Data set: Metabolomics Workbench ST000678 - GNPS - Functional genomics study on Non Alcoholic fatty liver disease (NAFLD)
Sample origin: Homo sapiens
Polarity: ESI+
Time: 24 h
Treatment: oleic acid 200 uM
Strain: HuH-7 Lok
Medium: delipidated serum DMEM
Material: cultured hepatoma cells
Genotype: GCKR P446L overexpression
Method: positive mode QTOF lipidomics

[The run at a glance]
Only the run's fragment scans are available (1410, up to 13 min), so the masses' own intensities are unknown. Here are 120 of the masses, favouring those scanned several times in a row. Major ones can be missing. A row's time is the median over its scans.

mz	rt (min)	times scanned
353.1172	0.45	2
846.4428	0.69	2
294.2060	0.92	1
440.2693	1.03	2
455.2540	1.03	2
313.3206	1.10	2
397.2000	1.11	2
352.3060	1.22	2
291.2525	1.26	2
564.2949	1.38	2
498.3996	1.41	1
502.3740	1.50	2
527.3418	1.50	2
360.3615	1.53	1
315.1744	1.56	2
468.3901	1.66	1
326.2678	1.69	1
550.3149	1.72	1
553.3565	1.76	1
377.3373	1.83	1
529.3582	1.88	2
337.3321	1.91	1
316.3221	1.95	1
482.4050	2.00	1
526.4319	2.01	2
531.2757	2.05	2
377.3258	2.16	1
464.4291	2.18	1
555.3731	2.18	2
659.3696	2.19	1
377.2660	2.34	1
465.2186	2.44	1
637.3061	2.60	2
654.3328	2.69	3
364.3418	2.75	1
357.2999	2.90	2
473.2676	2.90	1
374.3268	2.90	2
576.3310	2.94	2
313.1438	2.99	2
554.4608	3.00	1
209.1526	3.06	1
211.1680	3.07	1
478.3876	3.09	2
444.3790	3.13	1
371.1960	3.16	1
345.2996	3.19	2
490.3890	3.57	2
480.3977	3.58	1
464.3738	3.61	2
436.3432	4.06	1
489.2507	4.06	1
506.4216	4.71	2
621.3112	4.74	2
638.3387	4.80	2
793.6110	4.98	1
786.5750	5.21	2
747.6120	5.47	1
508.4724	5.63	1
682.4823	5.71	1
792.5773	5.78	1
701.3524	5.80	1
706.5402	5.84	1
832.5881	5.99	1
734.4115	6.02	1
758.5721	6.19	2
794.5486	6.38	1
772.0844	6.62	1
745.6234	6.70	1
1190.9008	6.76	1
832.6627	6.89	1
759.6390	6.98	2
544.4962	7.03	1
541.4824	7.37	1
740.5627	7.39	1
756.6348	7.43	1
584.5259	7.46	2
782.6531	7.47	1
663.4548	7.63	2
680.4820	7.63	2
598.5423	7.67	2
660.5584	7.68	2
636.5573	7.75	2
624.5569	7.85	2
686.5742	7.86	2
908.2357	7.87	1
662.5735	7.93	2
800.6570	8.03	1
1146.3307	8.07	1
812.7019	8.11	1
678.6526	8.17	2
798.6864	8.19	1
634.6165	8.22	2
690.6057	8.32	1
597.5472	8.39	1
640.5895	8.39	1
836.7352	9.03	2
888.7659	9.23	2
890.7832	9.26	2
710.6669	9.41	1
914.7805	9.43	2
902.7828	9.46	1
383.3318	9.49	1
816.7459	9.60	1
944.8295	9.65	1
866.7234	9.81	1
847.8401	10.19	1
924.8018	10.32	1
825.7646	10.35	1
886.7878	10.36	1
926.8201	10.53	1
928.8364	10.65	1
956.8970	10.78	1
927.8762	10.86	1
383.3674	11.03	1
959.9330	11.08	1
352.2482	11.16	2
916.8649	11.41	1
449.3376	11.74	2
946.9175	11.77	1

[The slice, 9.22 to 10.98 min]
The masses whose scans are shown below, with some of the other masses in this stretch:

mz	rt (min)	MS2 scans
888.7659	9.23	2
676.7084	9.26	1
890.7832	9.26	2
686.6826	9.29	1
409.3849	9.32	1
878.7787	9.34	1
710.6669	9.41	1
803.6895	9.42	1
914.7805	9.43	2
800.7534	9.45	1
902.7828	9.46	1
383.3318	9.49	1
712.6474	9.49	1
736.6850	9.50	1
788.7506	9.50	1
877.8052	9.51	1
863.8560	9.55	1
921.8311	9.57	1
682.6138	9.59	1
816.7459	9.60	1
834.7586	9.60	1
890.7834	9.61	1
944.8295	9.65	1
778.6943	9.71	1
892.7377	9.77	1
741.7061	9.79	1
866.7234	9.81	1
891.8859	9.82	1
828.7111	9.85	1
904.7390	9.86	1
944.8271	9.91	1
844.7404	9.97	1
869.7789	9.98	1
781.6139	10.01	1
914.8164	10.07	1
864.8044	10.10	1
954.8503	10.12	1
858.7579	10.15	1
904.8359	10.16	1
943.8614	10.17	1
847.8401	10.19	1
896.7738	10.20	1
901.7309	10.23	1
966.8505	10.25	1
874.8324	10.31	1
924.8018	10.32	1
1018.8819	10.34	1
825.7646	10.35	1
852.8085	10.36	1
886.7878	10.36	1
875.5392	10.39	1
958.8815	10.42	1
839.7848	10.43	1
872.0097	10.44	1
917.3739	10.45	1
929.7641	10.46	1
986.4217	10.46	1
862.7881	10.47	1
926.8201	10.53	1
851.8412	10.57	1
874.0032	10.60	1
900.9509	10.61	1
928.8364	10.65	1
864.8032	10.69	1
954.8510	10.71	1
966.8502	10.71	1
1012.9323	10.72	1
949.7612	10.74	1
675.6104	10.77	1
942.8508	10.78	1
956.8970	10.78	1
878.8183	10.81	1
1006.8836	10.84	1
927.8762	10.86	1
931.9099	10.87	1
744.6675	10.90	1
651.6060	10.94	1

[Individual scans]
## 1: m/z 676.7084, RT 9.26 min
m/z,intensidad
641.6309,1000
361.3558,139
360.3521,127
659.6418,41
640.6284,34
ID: Likely inorganic or metal-containing ion.

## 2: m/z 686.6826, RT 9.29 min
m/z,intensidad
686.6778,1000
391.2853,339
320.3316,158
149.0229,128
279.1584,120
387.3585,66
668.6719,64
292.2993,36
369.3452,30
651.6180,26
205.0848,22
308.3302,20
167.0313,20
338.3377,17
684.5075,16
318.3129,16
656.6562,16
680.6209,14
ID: Ion formula probably C46H88NO2+. This ion alone may not settle the call.

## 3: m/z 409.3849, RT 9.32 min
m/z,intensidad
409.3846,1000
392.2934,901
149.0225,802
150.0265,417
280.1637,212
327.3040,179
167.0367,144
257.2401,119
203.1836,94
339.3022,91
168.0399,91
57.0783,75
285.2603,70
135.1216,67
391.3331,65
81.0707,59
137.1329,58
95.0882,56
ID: Small ions: 137.1329 C10H17+, 81.0707 C6H9+.

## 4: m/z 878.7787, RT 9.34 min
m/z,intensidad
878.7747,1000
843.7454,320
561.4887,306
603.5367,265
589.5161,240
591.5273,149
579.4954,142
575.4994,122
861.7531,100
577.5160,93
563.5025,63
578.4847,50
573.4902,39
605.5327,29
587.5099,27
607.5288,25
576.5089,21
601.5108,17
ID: Ion formula probably C54H104NO7+.
Fragment ions: 878.7747: C54H104NO7+ precursor | 861.7531: C54H101O7+ | 843.7454: C54H99O6+ | 607.5288: C38H71O5+ | 605.5327: C35H73O7+ | 603.5367: C39H71O4+ | 589.5161: C38H69O4+ | 579.4954: C36H67O5+ | 577.5160: C37H69O4+ | 575.4994: C37H67O4+ | 563.5025: C36H67O4+ | 561.4887: C36H65O4+

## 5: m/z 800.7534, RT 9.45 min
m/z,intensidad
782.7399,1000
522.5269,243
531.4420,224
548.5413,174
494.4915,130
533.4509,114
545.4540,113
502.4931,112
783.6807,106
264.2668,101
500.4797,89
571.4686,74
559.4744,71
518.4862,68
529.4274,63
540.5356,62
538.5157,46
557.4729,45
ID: Ion C52H98NO4+, likely [M+H]+ of C52H97NO4; structure open.
Chance of each structure for C52H97NO4 [M+H]+: CCCCCC=CCC=CCCCCCCCC(=O)OCC(NC(=O)CCCCCCCCCCCCCCC)C(O)C=CCCCCCCCCCCCCC (in silico) 8% | CCCCCC=CCC=CCCCCCCCC(=O)NC(COC(=O)CCCCCCCCCCCCCCC)C(O)C=CCCCCCCCCCCCCC (in silico) 3% | not listed 89%
Fragment ions: 782.7399: C52H96NO3+ | 559.4744: C36H63O4+ | 548.5413: C36H70NO2+ | 545.4540: C35H61O4+ | 540.5356: C34H70NO3+ | 538.5157: C34H68NO3+ | 531.4420: C34H59O4+ | 522.5269: C34H68NO2+ | 494.4915: C32H64NO2+ | 264.2668: C18H34N+

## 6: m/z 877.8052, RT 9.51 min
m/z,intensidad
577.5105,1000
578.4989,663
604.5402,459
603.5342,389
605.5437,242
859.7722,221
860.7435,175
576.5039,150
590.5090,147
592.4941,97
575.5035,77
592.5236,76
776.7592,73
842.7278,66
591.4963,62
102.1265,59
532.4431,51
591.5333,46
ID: Ion formula probably C55H106NO6+. What was isolated is the M+1 isotope of that ion.

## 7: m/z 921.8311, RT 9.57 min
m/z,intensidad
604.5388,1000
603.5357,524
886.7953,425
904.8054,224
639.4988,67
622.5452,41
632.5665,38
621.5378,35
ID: Ion formula probably C57H110NO7+.

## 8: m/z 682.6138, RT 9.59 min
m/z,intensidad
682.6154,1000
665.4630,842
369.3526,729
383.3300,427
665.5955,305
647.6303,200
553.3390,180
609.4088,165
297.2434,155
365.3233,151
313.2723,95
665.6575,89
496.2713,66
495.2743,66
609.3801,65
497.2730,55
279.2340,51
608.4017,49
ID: Ion formula probably C45H80NO3+.

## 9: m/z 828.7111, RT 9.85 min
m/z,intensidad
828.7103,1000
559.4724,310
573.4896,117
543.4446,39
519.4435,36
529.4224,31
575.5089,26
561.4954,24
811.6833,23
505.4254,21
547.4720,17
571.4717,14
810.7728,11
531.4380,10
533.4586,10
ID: Level 3: TG 49:5 | C52H90O6 | [M+NH4]+.
Fragment ions: 828.7103: C52H94NO6+ precursor | 811.6833: C52H91O6+ | 573.4896: C37H65O4+ | 571.4717: C37H63O4+ | 559.4724: C36H63O4+ | 547.4720: C35H63O4+ | 529.4224: C34H57O4+ | 505.4254: C32H57O4+

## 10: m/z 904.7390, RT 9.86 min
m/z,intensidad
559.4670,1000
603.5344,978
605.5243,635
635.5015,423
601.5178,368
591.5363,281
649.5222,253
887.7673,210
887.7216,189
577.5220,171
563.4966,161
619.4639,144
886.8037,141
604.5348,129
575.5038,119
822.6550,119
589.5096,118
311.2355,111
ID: Ion formula probably C58H98NO6+.
Fragment ions: 822.6550: C52H88NO6+ | 649.5222: C43H69O4+ | 635.5015: C42H67O4+ | 603.5344: C39H71O4+ | 601.5178: C39H69O4+ | 577.5220: C40H67NO+• | 575.5038: C37H67O4+ | 311.2355: C22H31O+

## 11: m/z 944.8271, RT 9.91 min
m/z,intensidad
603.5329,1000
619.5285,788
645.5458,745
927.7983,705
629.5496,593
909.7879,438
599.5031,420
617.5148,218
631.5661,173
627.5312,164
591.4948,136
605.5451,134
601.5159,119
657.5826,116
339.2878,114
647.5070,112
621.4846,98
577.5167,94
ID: Ion C59H110NO7+, likely [M+NH4]+ of C59H106O7; structure open. Class: Glycerolipids.
Fragment ions: 927.7983: C59H107O7+ | 909.7879: C59H105O6+ | 657.5826: C43H77O4+ | 647.5070: C39H69NO6+• | 645.5458: C41H73O5+ | 631.5661: C41H75O4+ | 629.5496: C41H73O4+ | 627.5312: C41H71O4+ | 619.5285: C39H71O5+ | 617.5148: C39H69O5+ | 603.5329: C39H71O4+ | 601.5159: C39H69O4+ | 599.5031: C39H67O4+ | 591.4948: C37H67O5+ | 577.5167: C37H69O4+ | 339.2878: C21H39O3+

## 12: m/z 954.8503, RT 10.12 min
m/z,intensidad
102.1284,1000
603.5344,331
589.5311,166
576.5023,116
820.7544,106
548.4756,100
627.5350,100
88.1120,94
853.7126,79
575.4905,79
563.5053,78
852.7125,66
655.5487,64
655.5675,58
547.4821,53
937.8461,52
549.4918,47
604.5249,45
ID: Ion formula probably C61H112NO6+. Class: Glycerolipids.
Fragment ions: 820.7544: C55H98NO3+ | 655.5675: C43H75O4+ | 627.5350: C41H71O4+ | 603.5344: C39H71O4+

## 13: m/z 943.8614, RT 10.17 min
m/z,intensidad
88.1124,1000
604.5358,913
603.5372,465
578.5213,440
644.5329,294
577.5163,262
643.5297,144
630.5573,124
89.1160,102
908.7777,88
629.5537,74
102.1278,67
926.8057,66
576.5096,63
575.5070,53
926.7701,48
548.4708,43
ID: Small ions: 102.1278 C6H16N+, 88.1124 C5H14N+.

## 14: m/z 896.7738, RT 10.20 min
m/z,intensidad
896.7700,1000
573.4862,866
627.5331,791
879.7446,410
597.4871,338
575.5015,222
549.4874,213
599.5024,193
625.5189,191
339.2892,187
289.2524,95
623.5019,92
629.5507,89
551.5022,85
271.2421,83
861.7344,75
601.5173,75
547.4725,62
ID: Level 3: TG 54:6 | C57H98O6 | [M+NH4]+.
Fragment ions: 896.7700: C57H102NO6+ precursor | 879.7446: C57H99O6+ | 861.7344: C57H97O5+ | 629.5507: C41H73O4+ | 627.5331: C41H71O4+ | 625.5189: C41H69O4+ | 623.5019: C41H67O4+ | 601.5173: C39H69O4+ | 599.5024: C39H67O4+ | 597.4871: C39H65O4+ | 575.5015: C37H67O4+ | 573.4862: C37H65O4+ | 551.5022: C35H67O4+ | 549.4874: C35H65O4+ | 547.4725: C35H63O4+ | 339.2892: C21H39O3+ | 289.2524: C20H33O+ | 271.2421: C20H31+

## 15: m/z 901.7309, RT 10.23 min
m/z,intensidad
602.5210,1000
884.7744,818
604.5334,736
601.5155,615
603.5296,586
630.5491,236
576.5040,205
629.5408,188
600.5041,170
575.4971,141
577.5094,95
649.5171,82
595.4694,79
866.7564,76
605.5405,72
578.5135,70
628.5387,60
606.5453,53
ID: Elutes with scan 14, and the two masses fit one molecule, C57H98O6, as [M+NH4]+ there and [M+Na]+ here. So this ion is probably C57H98NaO6+.

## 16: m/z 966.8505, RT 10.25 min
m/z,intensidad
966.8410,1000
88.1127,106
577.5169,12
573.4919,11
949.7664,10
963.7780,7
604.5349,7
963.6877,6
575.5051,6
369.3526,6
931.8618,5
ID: Ion formula probably C62H112NO6+. This scan alone may not settle the call.
Fragment ions: 966.8410: C62H112NO6+ precursor | 577.5169: C37H69O4+ | 369.3526: C27H45+

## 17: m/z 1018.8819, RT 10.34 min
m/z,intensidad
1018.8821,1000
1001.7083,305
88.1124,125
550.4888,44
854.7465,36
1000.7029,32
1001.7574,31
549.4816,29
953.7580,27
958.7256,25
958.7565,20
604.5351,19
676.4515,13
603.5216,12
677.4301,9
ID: Ion formula probably C66H116NO6+. This scan alone may not settle the call.

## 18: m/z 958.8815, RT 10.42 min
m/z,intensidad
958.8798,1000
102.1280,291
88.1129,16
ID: Ion formula probably C61H116NO6+. Class: Glycerolipids. This scan alone may not settle the call.

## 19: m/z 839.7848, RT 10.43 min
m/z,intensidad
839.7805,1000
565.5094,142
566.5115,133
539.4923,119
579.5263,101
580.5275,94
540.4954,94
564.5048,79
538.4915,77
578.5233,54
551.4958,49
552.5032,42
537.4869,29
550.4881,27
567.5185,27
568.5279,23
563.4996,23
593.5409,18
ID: Ion formula probably C51H103N2O6+. This ion alone may not settle the call.
Fragment ions: 839.7805: C51H103N2O6+ precursor | 580.5275: C36H70NO4+ | 568.5279: C35H70NO4+ | 566.5115: C35H68NO4+ | 563.4996: C31H67N2O6+ | 540.4954: C33H66NO4+ | 537.4869: C34H65O4+

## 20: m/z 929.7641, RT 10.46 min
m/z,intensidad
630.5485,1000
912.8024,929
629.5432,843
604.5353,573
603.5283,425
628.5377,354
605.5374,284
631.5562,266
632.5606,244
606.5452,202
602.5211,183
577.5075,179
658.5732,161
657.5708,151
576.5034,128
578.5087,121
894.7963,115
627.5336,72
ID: Ion formula probably C59H102NaO6+. This ion alone may not settle the call.

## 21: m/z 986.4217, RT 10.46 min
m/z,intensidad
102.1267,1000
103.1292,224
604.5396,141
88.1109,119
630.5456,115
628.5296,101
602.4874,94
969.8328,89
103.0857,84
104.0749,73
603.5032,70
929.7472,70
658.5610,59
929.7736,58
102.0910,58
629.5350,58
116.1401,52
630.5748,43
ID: Small ions: 103.0857 C4H11N2O+, 102.1267 C6H16N+.

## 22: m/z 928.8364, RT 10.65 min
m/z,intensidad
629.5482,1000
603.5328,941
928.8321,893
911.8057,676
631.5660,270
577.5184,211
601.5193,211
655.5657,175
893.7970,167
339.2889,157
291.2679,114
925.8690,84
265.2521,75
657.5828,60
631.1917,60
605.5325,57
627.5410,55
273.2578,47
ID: [M+NH4]+ of TG 56:4, C59H106O6 (rule-based lipid annotation).
Fragment ions: 928.8321: C59H110NO6+ precursor | 911.8057: C59H107O6+ | 893.7970: C59H105O5+ | 657.5828: C43H77O4+ | 655.5657: C43H75O4+ | 631.5660: C41H75O4+ | 629.5482: C41H73O4+ | 603.5328: C39H71O4+ | 601.5193: C39H69O4+ | 577.5184: C37H69O4+ | 339.2889: C21H39O3+ | 291.2679: C20H35O+ | 273.2578: C20H33+ | 265.2521: C18H33O+

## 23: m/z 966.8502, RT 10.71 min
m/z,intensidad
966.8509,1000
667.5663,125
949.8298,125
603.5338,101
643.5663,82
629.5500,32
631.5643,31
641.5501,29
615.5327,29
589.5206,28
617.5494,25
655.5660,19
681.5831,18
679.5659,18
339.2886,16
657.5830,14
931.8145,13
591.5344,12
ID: The ion is C62H112NO6+. Class: Glycerolipids.
Fragment ions: 966.8509: C62H112NO6+ precursor | 931.8145: C62H107O5+ | 681.5831: C45H77O4+ | 679.5659: C45H75O4+ | 667.5663: C44H75O4+ | 657.5830: C43H77O4+ | 655.5660: C43H75O4+ | 643.5663: C42H75O4+ | 641.5501: C42H73O4+ | 631.5643: C41H75O4+ | 629.5500: C41H73O4+ | 617.5494: C40H73O4+ | 615.5327: C40H71O4+ | 603.5338: C39H71O4+ | 591.5344: C38H71O4+ | 339.2886: C21H39O3+

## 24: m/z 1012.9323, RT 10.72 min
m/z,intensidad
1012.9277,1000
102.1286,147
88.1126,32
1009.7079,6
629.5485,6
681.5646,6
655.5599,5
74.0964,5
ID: Ion formula probably C65H122NO6+. Class: Glycerolipids. This scan alone may not settle the call.

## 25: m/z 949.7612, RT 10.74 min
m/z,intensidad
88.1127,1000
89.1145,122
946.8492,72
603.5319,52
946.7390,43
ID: Comes out with scan 22, and together they fit one molecule, C59H106O6, as [M+NH4]+ there and [M+K]+ here. So this ion is probably C59H106KO6+.

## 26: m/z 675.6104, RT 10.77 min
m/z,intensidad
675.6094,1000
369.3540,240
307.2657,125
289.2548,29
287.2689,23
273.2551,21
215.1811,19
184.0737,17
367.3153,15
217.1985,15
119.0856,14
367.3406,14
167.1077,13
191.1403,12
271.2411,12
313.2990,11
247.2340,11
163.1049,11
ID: Ion formula probably C47H79O2+.

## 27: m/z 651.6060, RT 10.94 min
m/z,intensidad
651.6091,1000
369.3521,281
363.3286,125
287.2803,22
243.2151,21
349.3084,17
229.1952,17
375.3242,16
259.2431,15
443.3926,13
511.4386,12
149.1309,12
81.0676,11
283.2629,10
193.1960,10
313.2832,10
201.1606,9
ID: Probably CE 18:1, C45H78O2, as [M+H]+. This scan alone may not settle the call.
Fragment ions: 651.6091: C45H79O2+ precursor | 375.3242: C25H43O2+ | 369.3521: C27H45+ | 349.3084: C23H41O2+ | 259.2431: C19H31+ | 229.1952: C17H25+

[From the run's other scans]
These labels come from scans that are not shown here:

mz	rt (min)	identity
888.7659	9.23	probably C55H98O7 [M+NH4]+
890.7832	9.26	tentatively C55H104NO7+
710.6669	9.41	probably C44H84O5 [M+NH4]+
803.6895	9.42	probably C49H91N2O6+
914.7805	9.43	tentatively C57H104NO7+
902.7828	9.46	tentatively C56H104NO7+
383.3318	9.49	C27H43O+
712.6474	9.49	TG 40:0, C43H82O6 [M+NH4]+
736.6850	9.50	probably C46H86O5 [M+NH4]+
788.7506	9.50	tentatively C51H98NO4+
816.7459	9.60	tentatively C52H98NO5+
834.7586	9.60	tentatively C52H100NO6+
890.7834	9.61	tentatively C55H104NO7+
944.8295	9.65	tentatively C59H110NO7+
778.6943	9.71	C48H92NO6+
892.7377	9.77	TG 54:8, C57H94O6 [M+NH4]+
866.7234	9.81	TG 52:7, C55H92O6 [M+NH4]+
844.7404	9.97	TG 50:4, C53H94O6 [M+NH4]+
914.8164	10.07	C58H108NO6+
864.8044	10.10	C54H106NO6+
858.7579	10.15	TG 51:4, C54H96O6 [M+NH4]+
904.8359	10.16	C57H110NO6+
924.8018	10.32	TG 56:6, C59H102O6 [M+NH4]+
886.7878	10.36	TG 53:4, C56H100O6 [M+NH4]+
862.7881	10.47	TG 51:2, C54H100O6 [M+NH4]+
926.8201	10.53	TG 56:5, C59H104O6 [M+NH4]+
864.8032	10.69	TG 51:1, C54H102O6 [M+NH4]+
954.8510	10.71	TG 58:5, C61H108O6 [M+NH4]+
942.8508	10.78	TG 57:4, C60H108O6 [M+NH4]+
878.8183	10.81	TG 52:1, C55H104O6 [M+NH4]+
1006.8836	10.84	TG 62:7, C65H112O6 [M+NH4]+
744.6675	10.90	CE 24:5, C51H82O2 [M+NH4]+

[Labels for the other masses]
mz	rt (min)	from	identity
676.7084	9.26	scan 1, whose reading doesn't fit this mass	unassigned
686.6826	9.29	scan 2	tentatively C46H88NO2+
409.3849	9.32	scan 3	unassigned
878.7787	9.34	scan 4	tentatively C54H104NO7+
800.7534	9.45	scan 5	probably C52H97NO4 [M+H]+
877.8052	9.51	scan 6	perhaps an isotope peak of C55H106NO6+
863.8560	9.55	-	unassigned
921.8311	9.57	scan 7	perhaps an isotope peak of C57H110NO7+
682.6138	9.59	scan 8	tentatively C45H80NO3+
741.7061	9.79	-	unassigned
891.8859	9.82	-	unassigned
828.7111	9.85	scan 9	TG 49:5, C52H90O6 [M+NH4]+
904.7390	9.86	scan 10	tentatively C58H98NO6+
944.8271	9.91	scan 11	probably C59H106O7 [M+NH4]+
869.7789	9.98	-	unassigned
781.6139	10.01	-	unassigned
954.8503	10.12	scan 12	tentatively C61H112NO6+
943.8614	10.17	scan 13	unassigned
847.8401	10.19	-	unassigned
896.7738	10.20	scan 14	TG 54:6, C57H98O6 [M+NH4]+
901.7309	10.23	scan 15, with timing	probably [M+Na]+ of the molecule that gives 896.7738 (TG 54:6)
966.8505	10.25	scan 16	tentatively C62H112NO6+
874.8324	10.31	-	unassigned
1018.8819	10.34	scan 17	tentatively C66H116NO6+
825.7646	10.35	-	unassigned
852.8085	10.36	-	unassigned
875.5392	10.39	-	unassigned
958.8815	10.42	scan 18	tentatively C61H116NO6+
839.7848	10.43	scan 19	tentatively C51H103N2O6+
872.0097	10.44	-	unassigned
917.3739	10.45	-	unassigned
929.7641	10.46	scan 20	tentatively C59H102NaO6+
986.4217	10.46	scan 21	unassigned
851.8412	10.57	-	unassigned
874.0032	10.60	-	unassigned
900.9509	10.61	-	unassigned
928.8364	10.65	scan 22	TG 56:4, C59H106O6 [M+NH4]+
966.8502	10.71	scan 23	C62H112NO6+
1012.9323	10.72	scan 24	tentatively C65H122NO6+
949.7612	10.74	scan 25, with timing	probably [M+K]+ of the molecule that gives 928.8364 (TG 56:4)
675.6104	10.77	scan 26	tentatively C47H79O2+
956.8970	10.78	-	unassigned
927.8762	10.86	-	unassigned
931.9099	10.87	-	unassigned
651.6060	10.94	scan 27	likely CE 18:1, C45H78O2 [M+H]+

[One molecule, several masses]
- At 10.20 min, 2 masses probably come from one molecule, TG 54:6 (C57H98O6): 896.7738 [M+NH4]+ and 901.7309 [M+Na]+.
- At 10.65 min, 2 masses probably come from one molecule, TG 56:4 (C59H106O6): 928.8364 [M+NH4]+ and 949.7612 [M+K]+.